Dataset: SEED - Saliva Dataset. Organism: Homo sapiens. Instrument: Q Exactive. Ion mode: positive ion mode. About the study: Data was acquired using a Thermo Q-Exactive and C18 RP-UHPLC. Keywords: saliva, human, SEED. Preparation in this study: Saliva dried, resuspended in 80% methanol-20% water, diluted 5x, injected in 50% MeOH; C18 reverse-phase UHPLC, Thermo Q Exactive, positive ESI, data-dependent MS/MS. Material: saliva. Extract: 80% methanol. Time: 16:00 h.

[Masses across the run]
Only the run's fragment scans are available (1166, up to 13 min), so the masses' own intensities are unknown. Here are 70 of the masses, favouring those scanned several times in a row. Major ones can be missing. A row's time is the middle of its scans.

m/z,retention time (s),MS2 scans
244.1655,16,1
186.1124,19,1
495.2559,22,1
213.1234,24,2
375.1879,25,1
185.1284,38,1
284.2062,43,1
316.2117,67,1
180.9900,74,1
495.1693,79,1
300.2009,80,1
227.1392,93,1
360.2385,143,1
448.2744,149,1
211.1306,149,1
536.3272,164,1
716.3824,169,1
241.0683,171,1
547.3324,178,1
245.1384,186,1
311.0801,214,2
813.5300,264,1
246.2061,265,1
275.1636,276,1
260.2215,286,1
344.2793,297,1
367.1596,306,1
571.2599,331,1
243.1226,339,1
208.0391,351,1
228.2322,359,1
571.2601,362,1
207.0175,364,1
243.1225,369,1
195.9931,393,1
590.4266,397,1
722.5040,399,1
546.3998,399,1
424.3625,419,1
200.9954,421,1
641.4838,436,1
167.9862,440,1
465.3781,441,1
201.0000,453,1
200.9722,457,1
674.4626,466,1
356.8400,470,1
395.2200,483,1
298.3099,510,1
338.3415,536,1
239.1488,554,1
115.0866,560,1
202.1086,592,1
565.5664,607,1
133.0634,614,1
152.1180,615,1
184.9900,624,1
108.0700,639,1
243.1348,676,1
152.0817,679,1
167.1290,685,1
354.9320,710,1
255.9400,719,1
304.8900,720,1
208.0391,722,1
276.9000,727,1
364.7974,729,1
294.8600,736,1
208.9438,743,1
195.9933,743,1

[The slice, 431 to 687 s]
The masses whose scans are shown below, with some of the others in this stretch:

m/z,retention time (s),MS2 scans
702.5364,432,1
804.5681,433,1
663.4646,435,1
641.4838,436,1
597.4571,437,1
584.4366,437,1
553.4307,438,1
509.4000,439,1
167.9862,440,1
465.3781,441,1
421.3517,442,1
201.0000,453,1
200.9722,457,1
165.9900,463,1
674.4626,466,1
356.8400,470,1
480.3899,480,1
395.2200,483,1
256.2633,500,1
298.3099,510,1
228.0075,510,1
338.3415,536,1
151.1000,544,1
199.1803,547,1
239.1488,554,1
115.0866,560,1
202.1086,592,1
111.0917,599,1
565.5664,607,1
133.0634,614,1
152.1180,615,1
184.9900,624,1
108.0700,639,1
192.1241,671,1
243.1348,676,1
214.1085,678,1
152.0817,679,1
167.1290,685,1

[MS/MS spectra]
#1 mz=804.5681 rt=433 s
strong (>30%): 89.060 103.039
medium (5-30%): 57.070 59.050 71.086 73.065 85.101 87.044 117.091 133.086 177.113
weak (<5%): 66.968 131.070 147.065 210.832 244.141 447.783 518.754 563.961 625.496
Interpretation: Likely formula C39H78O15 ([M+NH4]+, ion C39H82NO15+).
Chance of each structure for C39H78O15 [M+NH4]+:
- CCCCCCCCCCCCCOCCOCCOCCOCCOCCOCCOCCOCCOCCOCCOCCOCCOCC(=O)O: 0.44
- CCCCCCCCCCCCCOC(=O)COCCOCCOCCOCCOCCOCCOCCOCCOCCOCCOCCOCCO (in silico): 0.03
- CCCCCCCCCCCCOCCOCCOCCOCCOCCOCCOCCOCCOCCOCCOCCOCCOCC(=O)OC: 0.03
- something else: 0.50
Assigned peaks:
- 57.070: C4H9+
- 59.050: C3H7O+
- 71.086: C5H11+
- 73.065: C4H9O+
- 85.101: C6H13+
- 87.044: C4H7O2+
- 89.060: C4H9O2+
- 103.039: C4H7O3+
- 117.091: C6H13O2+
- 131.070: C6H11O3+
- 133.086: C6H13O3+
- 147.065: C6H11O4+

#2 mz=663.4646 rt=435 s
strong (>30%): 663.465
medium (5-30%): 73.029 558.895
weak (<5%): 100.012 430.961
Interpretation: The ion is C33H68NaO11+. Another ion of the same compound would help confirm this.

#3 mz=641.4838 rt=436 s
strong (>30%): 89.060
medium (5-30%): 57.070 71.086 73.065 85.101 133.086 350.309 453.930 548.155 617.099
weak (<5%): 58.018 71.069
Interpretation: Likely formula C33H68O11 ([M+H]+, ion C33H69O11+).
Assigned peaks:
- 57.070: C4H9+
- 71.086: C5H11+
- 73.065: C4H9O+
- 85.101: C6H13+
- 89.060: C4H9O2+
- 133.086: C6H13O3+

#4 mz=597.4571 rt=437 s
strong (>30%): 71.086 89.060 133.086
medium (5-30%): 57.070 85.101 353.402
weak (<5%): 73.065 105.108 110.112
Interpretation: Likely formula C31H64O10 ([M+H]+, ion C31H65O10+).
Chance of each structure for C31H64O10 [M+H]+:
- CCCCCCCCCCCCCOCCOCCOCCOCCOCCOCCOCCOCCOCCO: 0.29
- CC(C)CCCCCCCCCCOCCOCCOCCOCCOCCOCCOCCOCCOCCO: 0.06
- CCCCCCCCCCC(C)COCCOCCOCCOCCOCCOCCOCCOCCOCCO: 0.03
- something else: 0.62
Assigned peaks:
- 57.070: C4H9+
- 71.086: C5H11+
- 73.065: C4H9O+
- 85.101: C6H13+
- 89.060: C4H9O2+
- 133.086: C6H13O3+

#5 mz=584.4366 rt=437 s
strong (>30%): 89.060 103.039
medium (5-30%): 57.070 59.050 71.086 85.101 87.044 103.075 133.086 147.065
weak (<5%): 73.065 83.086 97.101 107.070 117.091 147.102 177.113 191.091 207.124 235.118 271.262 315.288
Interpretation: Likely formula C29H58O10 ([M+NH4]+, ion C29H62NO10+). Likely class: Carboxylic acids and derivatives.
Chance of each structure for C29H58O10 [M+NH4]+:
- CCCCCCCCCCCCCOCCOCCOCCOCCOCCOCCOCCOCC(=O)O: 0.50
- something else: 0.50
Assigned peaks:
- 57.070: C4H9+
- 59.050: C3H7O+
- 71.086: C5H11+
- 85.101: C6H13+
- 87.044: C4H7O2+
- 89.060: C4H9O2+
- 103.039: C4H7O3+
- 103.075: C5H11O2+
- 133.086: C6H13O3+
- 147.065: C6H11O4+
- 147.102: C7H15O3+
- 177.113: C8H17O4+

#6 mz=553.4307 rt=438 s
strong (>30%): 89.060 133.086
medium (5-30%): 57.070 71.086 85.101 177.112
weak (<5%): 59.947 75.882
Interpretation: The ion is C29H61O9+.
Assigned peaks:
- 57.070: C4H9+
- 71.086: C5H11+
- 85.101: C6H13+
- 89.060: C4H9O2+
- 133.086: C6H13O3+
- 177.112: C8H17O4+

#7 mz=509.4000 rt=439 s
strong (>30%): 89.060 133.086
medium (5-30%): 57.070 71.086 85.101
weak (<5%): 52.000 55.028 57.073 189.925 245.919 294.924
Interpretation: Fragments with one fitting formula: 133.086 C6H13O3+, 89.060 C4H9O2+, 85.101 C6H13+, 71.086 C5H11+, 57.070 C4H9+. Commonly read as 133.086 (polyethylene glycol unit), 89.060 (polyethylene glycol unit), though other structures fit.

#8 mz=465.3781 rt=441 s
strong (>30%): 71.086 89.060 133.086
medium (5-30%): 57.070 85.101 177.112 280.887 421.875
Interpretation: Likely formula C25H52O7 ([M+H]+, ion C25H53O7+). Likely class: Organooxygen compounds.
Assigned peaks:
- 57.070: C4H9+
- 71.086: C5H11+
- 85.101: C6H13+

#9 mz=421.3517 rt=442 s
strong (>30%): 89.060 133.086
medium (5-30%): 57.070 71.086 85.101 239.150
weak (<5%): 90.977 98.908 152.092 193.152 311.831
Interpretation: Likely formula C23H48O6 ([M+H]+, ion C23H49O6+). Likely class: Organooxygen compounds.
Chance of each structure for C23H48O6 [M+H]+:
- 2-[2-[2-[2-(2-tridecoxyethoxy)ethoxy]ethoxy]ethoxy]ethanol, CCCCCCCCCCCCCOCCOCCOCCOCCOCCO: 0.48
- something else: 0.52
Assigned peaks:
- 57.070: C4H9+
- 71.086: C5H11+
- 85.101: C6H13+

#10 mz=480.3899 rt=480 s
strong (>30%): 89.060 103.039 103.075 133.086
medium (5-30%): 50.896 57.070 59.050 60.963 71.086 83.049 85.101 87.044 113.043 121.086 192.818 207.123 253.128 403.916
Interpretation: Likely formula C25H50O7 ([M+NH4]+, ion C25H54NO7+).
Chance of each structure for C25H50O7 [M+NH4]+:
- CCCCCCCCCCCCCCCOC(=O)COCCOCCOCCOCCO (in silico): 0.08
- CCCCCCCCCCCCCCCOCCOCCOCCOCCOCC(=O)O: 0.07
- something else: 0.85
Assigned peaks:
- 57.070: C4H9+
- 59.050: C3H7O+
- 71.086: C5H11+
- 83.049: C5H7O+
- 85.101: C6H13+
- 87.044: C4H7O2+
- 103.039: C4H7O3+
- 103.075: C5H11O2+
- 121.086: C5H13O3+
- 207.123: C9H19O5+
- 253.128: C10H21O7+

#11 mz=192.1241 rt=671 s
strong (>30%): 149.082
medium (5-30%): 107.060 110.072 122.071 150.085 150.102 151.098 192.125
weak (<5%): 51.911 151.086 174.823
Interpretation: The ion is C9H14N5+.
Assigned peaks:
- 107.060: C6H7N2+ (C3H7N3 lost)
- 110.072: C5H8N3+ (C4H6N2 lost)
- 122.071: C6H8N3+ (C3H6N2 lost)
- 149.082: C7H9N4+ (C2H5N lost)
- 150.102: C8H12N3+ (CH2N2 lost)
- 151.098: C7H11N4+ (C2H3N lost)
- 192.125: C9H14N5+ precursor

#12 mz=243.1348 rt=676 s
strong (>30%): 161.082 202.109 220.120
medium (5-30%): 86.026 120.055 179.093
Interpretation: The ion is C12H15N6+. Another ion of the same compound would help confirm this.
Assigned peaks:
- 120.055: C6H6N3+
- 161.082: C8H9N4+ (C4H6N2 lost)
- 202.109: C10H12N5+ (C2H3N lost)

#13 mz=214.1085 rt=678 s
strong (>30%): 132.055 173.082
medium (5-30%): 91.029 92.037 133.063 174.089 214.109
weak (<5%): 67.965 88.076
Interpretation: The ion is C11H12N5+.
Assigned peaks:
- 91.029: C5H3N2+
- 132.055: C7H6N3+ (C4H6N2 lost)
- 133.063: C7H7N3+•
- 173.082: C9H9N4+ (C2H3N lost)
- 174.089: C9H10N4+•
- 214.109: C11H12N5+ precursor

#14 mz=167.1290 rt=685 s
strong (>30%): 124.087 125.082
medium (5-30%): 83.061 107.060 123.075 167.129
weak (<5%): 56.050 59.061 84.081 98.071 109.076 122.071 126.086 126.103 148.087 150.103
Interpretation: The ion is C8H15N4+.
Assigned peaks:
- 83.061: C4H7N2+ (C4H8N2 lost)
- 107.060: C6H7N2+ (C2H8N2 lost)
- 122.071: C6H8N3+ (C2H7N lost)
- 124.087: C6H10N3+ (C2H5N lost)
- 125.082: C5H9N4+ (C3H6 lost)
- 167.129: C8H15N4+ precursor

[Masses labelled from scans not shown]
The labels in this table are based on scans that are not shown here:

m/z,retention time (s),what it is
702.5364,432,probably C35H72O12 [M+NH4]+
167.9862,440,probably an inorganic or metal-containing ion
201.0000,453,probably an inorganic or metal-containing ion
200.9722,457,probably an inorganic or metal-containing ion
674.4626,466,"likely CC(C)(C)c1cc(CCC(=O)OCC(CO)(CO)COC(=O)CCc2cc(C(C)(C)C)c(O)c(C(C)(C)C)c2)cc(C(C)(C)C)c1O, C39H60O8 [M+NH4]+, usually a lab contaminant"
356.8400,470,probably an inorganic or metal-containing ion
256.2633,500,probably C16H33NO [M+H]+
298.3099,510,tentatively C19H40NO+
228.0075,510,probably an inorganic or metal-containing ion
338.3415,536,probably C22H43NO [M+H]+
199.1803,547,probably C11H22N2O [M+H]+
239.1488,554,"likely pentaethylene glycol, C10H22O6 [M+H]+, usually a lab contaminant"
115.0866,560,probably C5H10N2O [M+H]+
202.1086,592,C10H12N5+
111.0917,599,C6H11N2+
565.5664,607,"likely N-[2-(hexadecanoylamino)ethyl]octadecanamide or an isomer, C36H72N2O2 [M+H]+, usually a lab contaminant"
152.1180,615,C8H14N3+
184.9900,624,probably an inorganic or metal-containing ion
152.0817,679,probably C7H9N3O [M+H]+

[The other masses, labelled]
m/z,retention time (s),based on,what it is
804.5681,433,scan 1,probably C39H78O15 [M+NH4]+
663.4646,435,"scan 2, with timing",probably [M+Na]+ of the molecule that gives 641.4838 (C33H68O11)
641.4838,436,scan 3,probably C33H68O11 [M+H]+
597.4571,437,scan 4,probably C31H64O10 [M+H]+
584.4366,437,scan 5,probably C29H58O10 [M+NH4]+
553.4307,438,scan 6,C29H61O9+
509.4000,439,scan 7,unlabelled
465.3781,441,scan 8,probably C25H52O7 [M+H]+
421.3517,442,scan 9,probably C23H48O6 [M+H]+
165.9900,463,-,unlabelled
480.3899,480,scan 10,probably C25H50O7 [M+NH4]+
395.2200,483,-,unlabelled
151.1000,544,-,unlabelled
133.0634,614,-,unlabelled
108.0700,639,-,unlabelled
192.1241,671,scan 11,C9H14N5+
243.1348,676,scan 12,probably C12H15N6+
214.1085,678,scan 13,C11H12N5+
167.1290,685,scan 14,C8H15N4+

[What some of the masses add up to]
- At 436 s, 2 masses probably come from one molecule, C33H68O11: 641.4838 [M+H]+ and 663.4646 [M+Na]+.